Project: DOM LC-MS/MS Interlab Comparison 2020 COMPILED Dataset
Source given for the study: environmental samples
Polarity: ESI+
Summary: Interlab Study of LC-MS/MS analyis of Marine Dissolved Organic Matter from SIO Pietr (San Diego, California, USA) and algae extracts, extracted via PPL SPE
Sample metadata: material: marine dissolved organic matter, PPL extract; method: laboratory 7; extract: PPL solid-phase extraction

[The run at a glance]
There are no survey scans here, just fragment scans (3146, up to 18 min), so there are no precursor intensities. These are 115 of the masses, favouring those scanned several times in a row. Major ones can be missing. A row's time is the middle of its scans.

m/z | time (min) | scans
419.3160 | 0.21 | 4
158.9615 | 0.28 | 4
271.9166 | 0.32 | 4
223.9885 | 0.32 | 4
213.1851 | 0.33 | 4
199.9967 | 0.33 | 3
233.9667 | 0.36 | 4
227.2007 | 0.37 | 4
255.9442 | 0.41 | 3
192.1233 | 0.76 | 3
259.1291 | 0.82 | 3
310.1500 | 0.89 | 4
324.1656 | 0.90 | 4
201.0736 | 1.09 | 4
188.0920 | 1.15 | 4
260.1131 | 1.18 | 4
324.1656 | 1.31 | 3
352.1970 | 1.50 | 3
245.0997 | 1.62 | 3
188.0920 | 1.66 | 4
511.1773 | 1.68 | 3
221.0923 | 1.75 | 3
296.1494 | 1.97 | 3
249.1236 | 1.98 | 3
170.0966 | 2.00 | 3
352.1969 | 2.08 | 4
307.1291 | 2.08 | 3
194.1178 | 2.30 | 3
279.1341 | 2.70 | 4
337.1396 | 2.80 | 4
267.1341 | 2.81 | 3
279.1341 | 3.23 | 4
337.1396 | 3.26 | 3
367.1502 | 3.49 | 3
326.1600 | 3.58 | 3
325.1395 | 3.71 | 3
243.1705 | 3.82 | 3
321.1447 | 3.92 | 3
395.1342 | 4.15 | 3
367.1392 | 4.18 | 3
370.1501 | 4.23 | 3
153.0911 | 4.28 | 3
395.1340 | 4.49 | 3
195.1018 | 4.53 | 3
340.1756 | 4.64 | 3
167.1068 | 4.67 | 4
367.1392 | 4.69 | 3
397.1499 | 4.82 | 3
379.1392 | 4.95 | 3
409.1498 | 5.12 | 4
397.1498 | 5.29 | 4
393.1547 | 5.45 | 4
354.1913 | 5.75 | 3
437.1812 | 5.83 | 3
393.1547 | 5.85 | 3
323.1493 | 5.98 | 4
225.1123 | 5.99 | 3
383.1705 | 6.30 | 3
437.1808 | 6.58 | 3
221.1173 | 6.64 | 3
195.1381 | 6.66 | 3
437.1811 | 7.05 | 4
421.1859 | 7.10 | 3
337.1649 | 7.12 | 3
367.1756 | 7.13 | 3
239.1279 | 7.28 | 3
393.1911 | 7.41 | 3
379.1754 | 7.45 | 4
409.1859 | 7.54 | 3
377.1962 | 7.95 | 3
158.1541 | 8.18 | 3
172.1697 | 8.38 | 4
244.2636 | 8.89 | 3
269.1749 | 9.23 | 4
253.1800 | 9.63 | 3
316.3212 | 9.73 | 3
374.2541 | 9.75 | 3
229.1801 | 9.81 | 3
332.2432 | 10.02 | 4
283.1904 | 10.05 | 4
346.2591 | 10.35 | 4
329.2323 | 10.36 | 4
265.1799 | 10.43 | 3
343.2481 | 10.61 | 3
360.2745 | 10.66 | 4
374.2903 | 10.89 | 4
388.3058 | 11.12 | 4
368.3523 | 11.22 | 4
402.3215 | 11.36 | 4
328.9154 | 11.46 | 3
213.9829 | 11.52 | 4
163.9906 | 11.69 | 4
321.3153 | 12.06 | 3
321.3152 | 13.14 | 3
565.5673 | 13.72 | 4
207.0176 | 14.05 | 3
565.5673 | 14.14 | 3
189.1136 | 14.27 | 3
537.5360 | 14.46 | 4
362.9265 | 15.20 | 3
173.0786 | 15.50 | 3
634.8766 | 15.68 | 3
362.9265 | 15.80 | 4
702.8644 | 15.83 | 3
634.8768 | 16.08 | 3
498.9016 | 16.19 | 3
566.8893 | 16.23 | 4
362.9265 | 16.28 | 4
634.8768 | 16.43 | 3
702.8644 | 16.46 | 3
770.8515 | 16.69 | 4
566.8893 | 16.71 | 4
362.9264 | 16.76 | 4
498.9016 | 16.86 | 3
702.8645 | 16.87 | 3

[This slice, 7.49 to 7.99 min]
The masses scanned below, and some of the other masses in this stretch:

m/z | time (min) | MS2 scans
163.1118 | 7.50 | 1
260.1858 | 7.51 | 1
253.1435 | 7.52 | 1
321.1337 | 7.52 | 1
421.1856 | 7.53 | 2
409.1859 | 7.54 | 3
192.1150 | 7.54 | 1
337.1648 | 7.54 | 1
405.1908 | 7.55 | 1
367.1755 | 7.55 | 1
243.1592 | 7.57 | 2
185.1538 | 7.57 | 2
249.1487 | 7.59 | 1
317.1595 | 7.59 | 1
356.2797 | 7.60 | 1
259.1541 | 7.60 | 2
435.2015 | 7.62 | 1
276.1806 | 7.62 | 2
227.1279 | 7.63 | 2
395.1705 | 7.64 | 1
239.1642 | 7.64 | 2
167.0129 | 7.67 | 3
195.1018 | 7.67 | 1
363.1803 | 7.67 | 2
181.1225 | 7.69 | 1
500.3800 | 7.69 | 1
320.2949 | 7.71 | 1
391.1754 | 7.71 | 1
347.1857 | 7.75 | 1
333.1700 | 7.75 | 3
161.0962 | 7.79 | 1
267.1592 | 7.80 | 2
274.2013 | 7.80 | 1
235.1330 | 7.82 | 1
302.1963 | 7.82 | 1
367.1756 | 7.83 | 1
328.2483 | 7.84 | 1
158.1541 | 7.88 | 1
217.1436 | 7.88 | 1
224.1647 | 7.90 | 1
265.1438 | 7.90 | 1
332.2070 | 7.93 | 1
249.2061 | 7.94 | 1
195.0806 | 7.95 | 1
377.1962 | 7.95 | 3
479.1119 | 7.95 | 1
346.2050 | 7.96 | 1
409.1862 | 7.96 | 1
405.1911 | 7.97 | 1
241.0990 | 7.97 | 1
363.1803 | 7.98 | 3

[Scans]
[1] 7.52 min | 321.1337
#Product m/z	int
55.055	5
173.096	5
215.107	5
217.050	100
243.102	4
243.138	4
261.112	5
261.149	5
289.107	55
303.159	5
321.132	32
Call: Likely formula C17H20O6 ([M+H]+, ion C17H21O6+).
Annotated peaks: 55.055: C4H7+; 173.096: C12H13O+ (C5H8O5 lost); 215.107: C14H15O2+ (C3H6O4 lost); 217.050: C12H9O4+ (C5H12O2 lost); 243.102: C15H15O3+ (C2H6O3 lost); 243.138: C16H19O2+ (CH2O4 lost); 261.112: C15H17O4+ (C2H4O2 lost); 289.107: C16H17O5+ (CH4O lost); 321.132: C17H21O6+ (precursor)

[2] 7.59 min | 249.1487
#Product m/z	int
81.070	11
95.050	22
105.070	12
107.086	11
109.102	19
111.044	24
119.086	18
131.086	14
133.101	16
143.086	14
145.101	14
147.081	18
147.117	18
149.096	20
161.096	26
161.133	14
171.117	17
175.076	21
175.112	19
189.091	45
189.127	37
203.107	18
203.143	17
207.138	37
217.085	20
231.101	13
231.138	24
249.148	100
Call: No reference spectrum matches. No confident formula. Losses from the precursor: H2O to 231.138, C2H2O to 207.138, C2H6O to 203.107, C2H4O2 to 189.127. By mass alone: 161.133 C12H17+, 161.096 C11H13O+, 149.096 C10H13O+, 147.117 C11H15+, 147.081 C10H11O+, 145.101 C11H13+, 143.086 C11H11+, 133.101 C10H13+, 131.086 C10H11+, 119.086 C9H11+, 111.044 C6H7O2+, 109.102 C8H13+, 107.086 C8H11+, 105.070 C8H9+, 95.050 C6H7O+, 81.070 C6H9+.

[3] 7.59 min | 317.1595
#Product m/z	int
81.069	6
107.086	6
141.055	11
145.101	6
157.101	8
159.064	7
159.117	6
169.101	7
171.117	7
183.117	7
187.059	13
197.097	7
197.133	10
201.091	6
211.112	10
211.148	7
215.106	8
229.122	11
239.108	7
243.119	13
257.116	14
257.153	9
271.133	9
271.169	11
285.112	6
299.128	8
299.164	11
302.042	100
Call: The ion is C15H25O7+. This scan alone may not settle the call.

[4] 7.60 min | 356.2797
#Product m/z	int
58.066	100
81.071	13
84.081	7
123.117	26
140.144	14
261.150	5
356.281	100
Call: Likely formula C20H37NO4 ([M+H]+, ion C20H38NO4+). Likely class: Fatty Acyls.
Annotated peaks: 58.066: C3H8N+; 81.071: C6H9+; 84.081: C5H10N+; 123.117: C9H15+; 140.144: C9H18N+; 356.281: C20H38NO4+ (precursor)
Candidates for C20H37NO4 [M+H]+, with the chance of each: COC(=O)CCCCCCCCC(=O)OC1CC(C)(C)NC(C)(C)C1 (in silico) (11%); CCC(C)(CC(C)(C)C(=O)OC)C(=O)OC1CC(C)(C)NC(C)(C)C1 (3%); something else (86%)

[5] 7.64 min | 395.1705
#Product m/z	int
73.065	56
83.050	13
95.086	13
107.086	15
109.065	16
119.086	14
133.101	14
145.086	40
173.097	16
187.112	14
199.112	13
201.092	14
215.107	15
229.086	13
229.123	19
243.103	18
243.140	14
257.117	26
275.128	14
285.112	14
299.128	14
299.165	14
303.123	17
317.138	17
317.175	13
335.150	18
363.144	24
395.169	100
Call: Likely formula C20H26O8 ([M+H]+, ion C20H27O8+).
Annotated peaks: 73.065: C4H9O+; 83.050: C5H7O+; 95.086: C7H11+; 107.086: C8H11+; 109.065: C7H9O+; 119.086: C9H11+; 133.101: C10H13+; 145.086: C7H13O3+; 173.097: C12H13O+; 187.112: C13H15O+; 199.112: C14H15O+ (C6H12O7 lost); 201.092: C13H13O2+ (C7H14O6 lost); 215.107: C14H15O2+ (C6H12O6 lost); 229.086: C14H13O3+ (C6H14O5 lost); 229.123: C15H17O2+ (C5H10O6 lost); 243.103: C15H15O3+ (C5H12O5 lost); 243.140: C16H19O2+ (C4H8O6 lost); 257.117: C16H17O3+ (C4H10O5 lost); 275.128: C16H19O4+ (C4H8O4 lost); 299.128: C18H19O4+; 299.165: C19H23O3+ (CH4O5 lost); 335.150: C18H23O6+ (C2H4O2 lost); 363.144: C19H23O7+ (CH4O lost); 395.169: C20H27O8+ (precursor)

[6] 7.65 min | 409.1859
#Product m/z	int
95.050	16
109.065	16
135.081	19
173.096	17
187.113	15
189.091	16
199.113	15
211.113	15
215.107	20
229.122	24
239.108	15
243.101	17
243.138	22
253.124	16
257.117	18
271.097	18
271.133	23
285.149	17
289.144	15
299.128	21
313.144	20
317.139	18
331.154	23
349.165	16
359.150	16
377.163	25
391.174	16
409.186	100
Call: Likely formula C21H28O8 ([M+H]+, ion C21H29O8+).
Annotated peaks: 95.050: C6H7O+; 109.065: C7H9O+; 135.081: C9H11O+; 173.096: C12H13O+; 187.113: C13H15O+; 189.091: C12H13O2+; 199.113: C14H15O+; 211.113: C15H15O+ (C6H14O7 lost); 215.107: C14H15O2+ (C7H14O6 lost); 229.122: C15H17O2+ (C6H12O6 lost); 271.133: C17H19O3+ (C4H10O5 lost); 285.149: C18H21O3+ (C3H8O5 lost); 289.144: C17H21O4+ (C4H8O4 lost); 299.128: C18H19O4+; 313.144: C19H21O4+; 317.139: C18H21O5+ (C3H8O3 lost); 349.165: C19H25O6+ (C2H4O2 lost); 359.150: C20H23O6+; 409.186: C21H29O8+ (precursor)

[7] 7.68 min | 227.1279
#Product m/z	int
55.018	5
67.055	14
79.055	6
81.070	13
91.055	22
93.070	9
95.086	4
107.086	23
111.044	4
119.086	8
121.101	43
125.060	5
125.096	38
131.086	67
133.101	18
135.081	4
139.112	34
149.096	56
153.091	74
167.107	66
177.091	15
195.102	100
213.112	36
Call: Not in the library, but it fragments like Methyl jasmonate (CCC=CCC1C(=O)CCC1CC(=O)OC) offset by +1.9793 = +O -CH2. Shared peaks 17, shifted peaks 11. Formula C12H18O4, [M+H]+. The link is tentative.
Annotated peaks: 67.055: C5H7+ (C7H12O4 lost); 79.055: C6H7+ (C6H12O4 lost); 81.070: C6H9+ (C6H10O4 lost); 91.055: C7H7+ (C5H12O4 lost); 93.070: C7H9+ (C5H10O4 lost); 95.086: C7H11+ (C5H8O4 lost); 107.086: C8H11+ (C4H8O4 lost); 111.044: C6H7O2+ (C6H12O2 lost); 119.086: C9H11+ (C3H8O4 lost); 121.101: C9H13+ (C3H6O4 lost); 125.060: C7H9O2+ (C5H10O2 lost); 125.096: C8H13O+ (C4H6O3 lost); 131.086: C10H11+; 133.101: C10H13+ (C2H6O4 lost); 135.081: C9H11O+ (C3H8O3 lost); 149.096: C10H13O+ (C2H6O3 lost); 153.091: C9H13O2+ (C3H6O2 lost); 167.107: C10H15O2+ (C2H4O2 lost); 177.091: C11H13O2+; 195.102: C11H15O3+ (CH4O lost)

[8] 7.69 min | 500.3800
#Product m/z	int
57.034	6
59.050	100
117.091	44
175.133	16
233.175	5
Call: [M+NH4]+ of C24H50O9, probably PPG (8), CC(O)COC(C)COC(C)COC(C)COC(C)COC(C)COC(C)COC(C)CO. Likely class: Organooxygen compounds.
Annotated peaks: 57.034: C3H5O+; 59.050: C3H7O+; 117.091: C6H13O2+; 175.133: C9H19O3+; 233.175: C12H25O4+
Candidates for C24H50O9 [M+NH4]+, with the chance of each: PPG (8), CC(O)COC(C)COC(C)COC(C)COC(C)COC(C)COC(C)COC(C)CO (72%); CC(O)COC(C)COC(C)COC(C)COCC(C)OCC(C)OCC(C)OCC(C)O (6%); something else (22%)

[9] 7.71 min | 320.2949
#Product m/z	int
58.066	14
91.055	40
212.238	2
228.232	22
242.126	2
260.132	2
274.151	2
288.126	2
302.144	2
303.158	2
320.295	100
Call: Likely formula C21H38NO ([M]+, ion C21H38NO+). Likely class: Benzene and substituted derivatives.
Annotated peaks: 58.066: C3H8N+; 91.055: C7H7+; 212.238: C14H30N+ (C7H8O lost); 228.232: C14H30NO+ (C7H8 lost); 320.295: C21H38NO+ (precursor)
Candidates for C21H38NO [M]+, with the chance of each: benzyl-(12-hydroxydodecyl)-dimethylazanium, C[N+](C)(CCCCCCCCCCCCO)Cc1ccccc1 (27%); benzyl-(2-hydroxydodecyl)-dimethylazanium, CCCCCCCCCCC(O)C[N+](C)(C)Cc1ccccc1 (4%); something else (69%)

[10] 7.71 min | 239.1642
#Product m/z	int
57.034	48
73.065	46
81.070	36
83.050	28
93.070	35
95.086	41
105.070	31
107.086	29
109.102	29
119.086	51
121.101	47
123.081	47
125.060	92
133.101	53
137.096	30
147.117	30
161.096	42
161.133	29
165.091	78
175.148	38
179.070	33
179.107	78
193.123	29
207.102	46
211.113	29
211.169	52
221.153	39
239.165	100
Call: Likely formula C14H22O3 ([M+H]+, ion C14H23O3+).
Annotated peaks: 57.034: C3H5O+ (C11H18O2 lost); 73.065: C4H9O+ (C10H14O2 lost); 81.070: C6H9+ (C8H14O3 lost); 83.050: C5H7O+ (C9H16O2 lost); 93.070: C7H9+ (C7H14O3 lost); 95.086: C7H11+ (C7H12O3 lost); 105.070: C8H9+ (C6H14O3 lost); 107.086: C8H11+ (C6H12O3 lost); 109.102: C8H13+ (C6H10O3 lost); 119.086: C9H11+ (C5H12O3 lost); 121.101: C9H13+ (C5H10O3 lost); 123.081: C8H11O+ (C6H12O2 lost); 125.060: C7H9O2+ (C7H14O lost); 133.101: C10H13+ (C4H10O3 lost); 137.096: C9H13O+ (C5H10O2 lost); 147.117: C11H15+ (C3H8O3 lost); 161.096: C11H13O+; 161.133: C12H17+ (C2H6O3 lost); 165.091: C10H13O2+ (C4H10O lost); 175.148: C13H19+ (CH2O2 + H2O lost); 179.107: C11H15O2+ (C3H8O lost); 193.123: C12H17O2+ (C2H6O lost); 211.169: C13H23O2+ (CO lost); 239.165: C14H23O3+ (precursor)

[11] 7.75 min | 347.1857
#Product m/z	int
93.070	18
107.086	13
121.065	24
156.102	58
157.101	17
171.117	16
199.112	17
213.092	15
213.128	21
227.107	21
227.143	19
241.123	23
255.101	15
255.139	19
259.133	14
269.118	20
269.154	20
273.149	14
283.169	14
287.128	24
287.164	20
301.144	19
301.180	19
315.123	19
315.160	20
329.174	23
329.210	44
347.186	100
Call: The ion is C20H27O5+.
Annotated peaks: 93.070: C7H9+; 107.086: C8H11+; 121.065: C8H9O+; 157.101: C12H13+ (C8H14O5 lost); 171.117: C13H15+ (C7H12O5 lost); 199.112: C14H15O+ (C6H12O4 lost); 213.092: C14H13O2+ (C6H14O3 lost); 213.128: C15H17O+ (C5H10O4 lost); 227.107: C15H15O2+ (C5H12O3 lost); 241.123: C16H17O2+ (C4H10O3 lost); 255.139: C17H19O2+ (C3H8O3 lost); 269.118: C17H17O3+; 269.154: C18H21O2+ (C2H6O3 lost); 273.149: C17H21O3+ (C3H6O2 lost); 283.169: C19H23O2+ (CH2O2 + H2O lost); 287.128: C17H19O4+ (C3H8O lost); 301.144: C18H21O4+ (C2H6O lost); 301.180: C19H25O3+ (CH2O2 lost); 315.160: C19H23O4+ (CH4O lost); 347.186: C20H27O5+ (precursor)

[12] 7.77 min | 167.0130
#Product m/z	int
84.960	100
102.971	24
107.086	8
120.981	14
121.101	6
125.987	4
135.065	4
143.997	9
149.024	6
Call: Reads as inorganic or metal-containing ion.

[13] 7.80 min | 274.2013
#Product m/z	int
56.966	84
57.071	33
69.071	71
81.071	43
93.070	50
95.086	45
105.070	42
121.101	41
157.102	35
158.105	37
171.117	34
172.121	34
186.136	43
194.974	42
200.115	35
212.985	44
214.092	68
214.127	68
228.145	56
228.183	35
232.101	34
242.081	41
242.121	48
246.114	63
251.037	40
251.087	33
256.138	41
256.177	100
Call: The ion is C14H28NO4+. This scan alone may not settle the call.

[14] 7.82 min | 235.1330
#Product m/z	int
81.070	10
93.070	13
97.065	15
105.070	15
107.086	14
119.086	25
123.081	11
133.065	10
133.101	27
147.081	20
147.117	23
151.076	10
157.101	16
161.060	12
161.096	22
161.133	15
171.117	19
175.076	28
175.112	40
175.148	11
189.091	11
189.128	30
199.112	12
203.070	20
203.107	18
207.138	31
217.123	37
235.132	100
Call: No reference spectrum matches. No confident formula. Losses from the precursor: H2O to 217.123, CO to 207.138, CH2O2 to 189.128, C2H4O2 to 175.112. By mass alone: 171.117 C13H15+, 161.133 C12H17+, 161.096 C11H13O+, 157.101 C12H13+, 147.117 C11H15+, 147.081 C10H11O+, 133.101 C10H13+, 123.081 C8H11O+, 119.086 C9H11+, 107.086 C8H11+, 105.070 C8H9+, 97.065 C6H9O+, 93.070 C7H9+, 81.070 C6H9+.

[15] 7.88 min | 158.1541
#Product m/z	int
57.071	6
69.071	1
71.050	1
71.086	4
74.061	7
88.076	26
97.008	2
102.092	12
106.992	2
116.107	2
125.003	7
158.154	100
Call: Likely formula C9H19NO ([M+H]+, ion C9H20NO+).
Annotated peaks: 57.071: C4H9+ (C5H11NO lost); 69.071: C5H9+ (C4H11NO lost); 71.050: C4H7O+ (C5H13N lost); 71.086: C5H11+ (C4H9NO lost); 74.061: C3H8NO+ (C6H12 lost); 88.076: C4H10NO+ (C5H10 lost); 102.092: C5H12NO+ (C4H8 lost); 116.107: C6H14NO+ (C3H6 lost); 158.154: C9H20NO+ (precursor)
Candidates for C9H19NO [M+H]+, with the chance of each: Nonanamide, CCCCCCCCC(N)=O (32%); something else (68%)

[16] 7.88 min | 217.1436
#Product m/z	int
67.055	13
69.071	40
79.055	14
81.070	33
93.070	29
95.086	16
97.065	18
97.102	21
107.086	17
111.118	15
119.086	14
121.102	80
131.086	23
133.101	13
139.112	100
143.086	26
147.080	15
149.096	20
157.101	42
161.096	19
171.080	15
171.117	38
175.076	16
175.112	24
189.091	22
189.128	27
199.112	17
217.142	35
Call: [M+H]+ of C11H20O4; best candidate, uncertain: 10-Methoxy-10-oxodecanoic acid, COC(=O)CCCCCCCCC(=O)O.
Annotated peaks: 67.055: C5H7+ (C6H14O4 lost); 69.071: C5H9+ (C6H12O4 lost); 79.055: C6H7+; 81.070: C6H9+ (C5H12O4 lost); 93.070: C7H9+; 95.086: C7H11+ (C4H10O4 lost); 97.065: C6H9O+ (C5H12O3 lost); 97.102: C7H13+ (C4H8O4 lost); 107.086: C8H11+; 111.118: C8H15+ (C3H6O4 lost); 119.086: C9H11+; 121.102: C9H13+; 131.086: C10H11+; 133.101: C10H13+; 139.112: C9H15O+ (C2H6O3 lost); 147.080: C10H11O+; 149.096: C10H13O+; 217.142: C11H21O4+ (precursor)
Candidates for C11H20O4 [M+H]+, with the chance of each: 10-Methoxy-10-oxodecanoic acid, COC(=O)CCCCCCCCC(=O)O (55%); Undecanedioic acid, O=C(O)CCCCCCCCCC(=O)O (5%); something else (40%)

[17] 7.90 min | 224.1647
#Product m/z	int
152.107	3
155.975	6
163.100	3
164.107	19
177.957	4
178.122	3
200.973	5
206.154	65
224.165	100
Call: Likely formula C13H21NO2 ([M+H]+, ion C13H22NO2+).
Annotated peaks: 152.107: C9H14NO+ (C4H8O lost); 164.107: C10H14NO+ (C3H8O lost); 206.154: C13H20NO+ (H2O lost); 224.165: C13H22NO2+ (precursor)

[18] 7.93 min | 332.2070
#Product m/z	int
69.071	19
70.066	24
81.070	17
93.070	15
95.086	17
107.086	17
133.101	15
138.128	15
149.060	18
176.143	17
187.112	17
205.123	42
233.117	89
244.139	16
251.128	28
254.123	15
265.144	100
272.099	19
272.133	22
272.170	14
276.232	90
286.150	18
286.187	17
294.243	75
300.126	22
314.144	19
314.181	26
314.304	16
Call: The ion is C16H30NO6+. This scan alone may not settle the call.
Annotated peaks: 69.071: C5H9+; 81.070: C6H9+; 93.070: C7H9+; 95.086: C7H11+; 107.086: C8H11+; 133.101: C10H13+; 149.060: C9H9O2+; 176.143: C12H18N+; 187.112: C13H15O+; 205.123: C13H17O2+; 233.117: C14H17O3+; 265.144: C15H21O4+

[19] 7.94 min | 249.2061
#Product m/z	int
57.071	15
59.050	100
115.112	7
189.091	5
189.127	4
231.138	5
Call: Likely formula C13H28O4 ([M+H]+, ion C13H29O4+). Likely class: Organooxygen compounds.
Annotated peaks: 57.071: C4H9+ (C9H20O4 lost); 59.050: C3H7O+ (C10H22O3 lost); 115.112: C7H15O+ (C6H14O3 lost)

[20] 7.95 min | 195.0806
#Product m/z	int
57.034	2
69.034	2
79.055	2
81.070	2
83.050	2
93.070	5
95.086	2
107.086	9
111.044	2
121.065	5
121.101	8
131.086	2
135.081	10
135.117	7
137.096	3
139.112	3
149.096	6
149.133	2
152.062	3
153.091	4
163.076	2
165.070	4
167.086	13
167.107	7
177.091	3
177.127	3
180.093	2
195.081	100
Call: Best ion formula, uncertain: C14H11O+.

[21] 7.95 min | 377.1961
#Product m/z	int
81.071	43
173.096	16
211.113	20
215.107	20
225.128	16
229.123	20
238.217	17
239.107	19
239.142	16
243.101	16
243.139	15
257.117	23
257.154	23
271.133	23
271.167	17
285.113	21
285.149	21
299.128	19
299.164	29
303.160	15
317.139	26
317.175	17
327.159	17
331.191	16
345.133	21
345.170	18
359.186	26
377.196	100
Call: Likely formula C21H28O6 ([M+H]+, ion C21H29O6+).
Annotated peaks: 81.071: C6H9+; 173.096: C12H13O+; 211.113: C15H15O+ (C6H14O5 lost); 215.107: C14H15O2+ (C7H14O4 lost); 225.128: C16H17O+ (C5H12O5 lost); 229.123: C15H17O2+ (C6H12O4 lost); 243.139: C16H19O2+ (C5H10O4 lost); 257.117: C16H17O3+ (C5H12O3 lost); 271.133: C17H19O3+ (C4H10O3 lost); 285.149: C18H21O3+ (C3H8O3 lost); 299.128: C18H19O4+; 299.164: C19H23O3+ (C2H6O3 lost); 303.160: C18H23O4+ (C3H6O2 lost); 317.139: C18H21O5+ (C3H8O lost); 317.175: C19H25O4+ (C2H4O2 lost); 327.159: C20H23O4+; 331.191: C20H27O4+ (CH2O2 lost); 345.170: C20H25O5+ (CH4O lost); 359.186: C21H27O5+ (H2O lost); 377.196: C21H29O6+ (precursor)

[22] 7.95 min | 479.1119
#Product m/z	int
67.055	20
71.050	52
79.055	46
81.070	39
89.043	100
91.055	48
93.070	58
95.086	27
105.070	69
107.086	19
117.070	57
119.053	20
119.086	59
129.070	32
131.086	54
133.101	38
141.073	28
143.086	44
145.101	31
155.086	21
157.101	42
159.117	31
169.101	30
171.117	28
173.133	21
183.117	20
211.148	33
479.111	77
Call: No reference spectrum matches. No confident formula. By mass alone: 173.133 C13H17+, 171.117 C13H15+, 159.117 C12H15+, 157.101 C12H13+, 145.101 C11H13+, 143.086 C11H11+, 133.101 C10H13+, 131.086 C10H11+, 129.070 C10H9+, 119.086 C9H11+, 117.070 C9H9+, 107.086 C8H11+, 105.070 C8H9+, 95.086 C7H11+, 93.070 C7H9+, 91.055 C7H7+, 81.070 C6H9+, 79.055 C6H7+, 71.050 C4H7O+. Possible markers: 91.055 (benzyl or tropylium).

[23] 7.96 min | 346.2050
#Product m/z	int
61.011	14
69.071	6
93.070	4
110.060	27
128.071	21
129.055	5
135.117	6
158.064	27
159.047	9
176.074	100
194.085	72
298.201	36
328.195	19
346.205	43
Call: Best ion formula, uncertain: C17H32NO4S+.
Annotated peaks: 61.011: C2H5S+; 69.071: C5H9+; 93.070: C7H9+; 110.060: C6H8NO+; 128.071: C6H10NO2+; 129.055: C6H9O3+; 135.117: C10H15+; 158.064: C7H12NOS+ (C10H20O3 lost); 159.047: C7H11O2S+ (C10H21NO2 lost); 176.074: C7H14NO2S+ (C10H18O2 lost); 194.085: C7H16NO3S+ (C10H16O lost); 328.195: C17H30NO3S+ (H2O lost); 346.205: C17H32NO4S+ (precursor)

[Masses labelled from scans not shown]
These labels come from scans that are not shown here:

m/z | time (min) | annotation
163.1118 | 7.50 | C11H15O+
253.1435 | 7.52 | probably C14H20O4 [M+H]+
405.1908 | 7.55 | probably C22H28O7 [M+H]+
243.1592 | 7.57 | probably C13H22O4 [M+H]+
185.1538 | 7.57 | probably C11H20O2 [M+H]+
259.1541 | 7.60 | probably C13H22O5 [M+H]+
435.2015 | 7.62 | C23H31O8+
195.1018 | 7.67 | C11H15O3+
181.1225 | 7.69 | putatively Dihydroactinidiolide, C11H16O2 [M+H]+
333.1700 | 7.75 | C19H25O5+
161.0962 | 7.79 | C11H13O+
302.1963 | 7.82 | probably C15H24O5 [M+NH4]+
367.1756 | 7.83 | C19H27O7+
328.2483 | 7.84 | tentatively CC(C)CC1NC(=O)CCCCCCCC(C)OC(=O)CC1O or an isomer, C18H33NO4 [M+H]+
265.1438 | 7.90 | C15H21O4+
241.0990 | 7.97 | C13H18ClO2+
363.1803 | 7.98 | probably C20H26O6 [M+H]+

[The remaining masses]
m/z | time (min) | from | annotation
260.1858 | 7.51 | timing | probably [M+NH4]+ of the molecule that gives 243.1592 (C13H22O4)
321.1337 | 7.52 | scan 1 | probably C17H20O6 [M+H]+
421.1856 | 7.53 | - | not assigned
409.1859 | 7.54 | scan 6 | probably C21H28O8 [M+H]+
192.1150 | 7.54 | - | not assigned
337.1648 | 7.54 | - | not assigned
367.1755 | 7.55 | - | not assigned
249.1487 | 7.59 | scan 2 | not assigned
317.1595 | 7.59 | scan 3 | probably C15H25O7+
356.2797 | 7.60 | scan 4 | probably C20H37NO4 [M+H]+
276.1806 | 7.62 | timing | probably [M+NH4]+ of the molecule that gives 259.1541 (C13H22O5)
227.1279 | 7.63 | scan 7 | probably C12H18O4 [M+H]+
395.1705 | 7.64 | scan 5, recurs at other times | probably C20H26O8 [M+H]+ (perhaps background, or a peak's tail)
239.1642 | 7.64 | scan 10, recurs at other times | probably C14H22O3 [M+H]+ (perhaps background, or a peak's tail)
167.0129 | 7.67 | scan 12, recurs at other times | probably an inorganic or metal-containing ion (perhaps background, or a peak's tail)
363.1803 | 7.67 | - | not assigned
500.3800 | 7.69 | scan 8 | likely PPG (8), C24H50O9 [M+NH4]+, usually a lab contaminant
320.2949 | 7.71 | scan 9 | probably C21H38NO [M]+
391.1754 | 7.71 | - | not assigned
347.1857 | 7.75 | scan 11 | C20H27O5+
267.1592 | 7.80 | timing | probably [M+H-H2O]+ of the molecule that gives 302.1963 (C15H24O5)
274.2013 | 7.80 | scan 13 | probably C14H28NO4+
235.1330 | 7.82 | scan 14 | not assigned
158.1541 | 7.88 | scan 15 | probably C9H19NO [M+H]+
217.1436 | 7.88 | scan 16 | tentatively 10-Methoxy-10-oxodecanoic acid, C11H20O4 [M+H]+, usually a lab contaminant
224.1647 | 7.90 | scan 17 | probably C13H21NO2 [M+H]+
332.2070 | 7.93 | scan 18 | probably C16H30NO6+
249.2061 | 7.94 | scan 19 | probably C13H28O4 [M+H]+
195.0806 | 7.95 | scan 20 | tentatively C14H11O+
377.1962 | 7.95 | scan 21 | probably C21H28O6 [M+H]+
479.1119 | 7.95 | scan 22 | not assigned
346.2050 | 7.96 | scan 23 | tentatively C17H32NO4S+
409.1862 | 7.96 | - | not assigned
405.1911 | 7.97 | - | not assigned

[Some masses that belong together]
- At 7.57 min, 2 masses probably come from one molecule, C13H22O4: 243.1592 [M+H]+ and 260.1858 [M+NH4]+.
- At 7.60 min, 2 masses probably come from one molecule, C13H22O5: 259.1541 [M+H]+ and 276.1806 [M+NH4]+.
- At 7.82 min, 2 masses probably come from one molecule, C15H24O5: 302.1963 [M+NH4]+ and 267.1592 [M+H-H2O]+.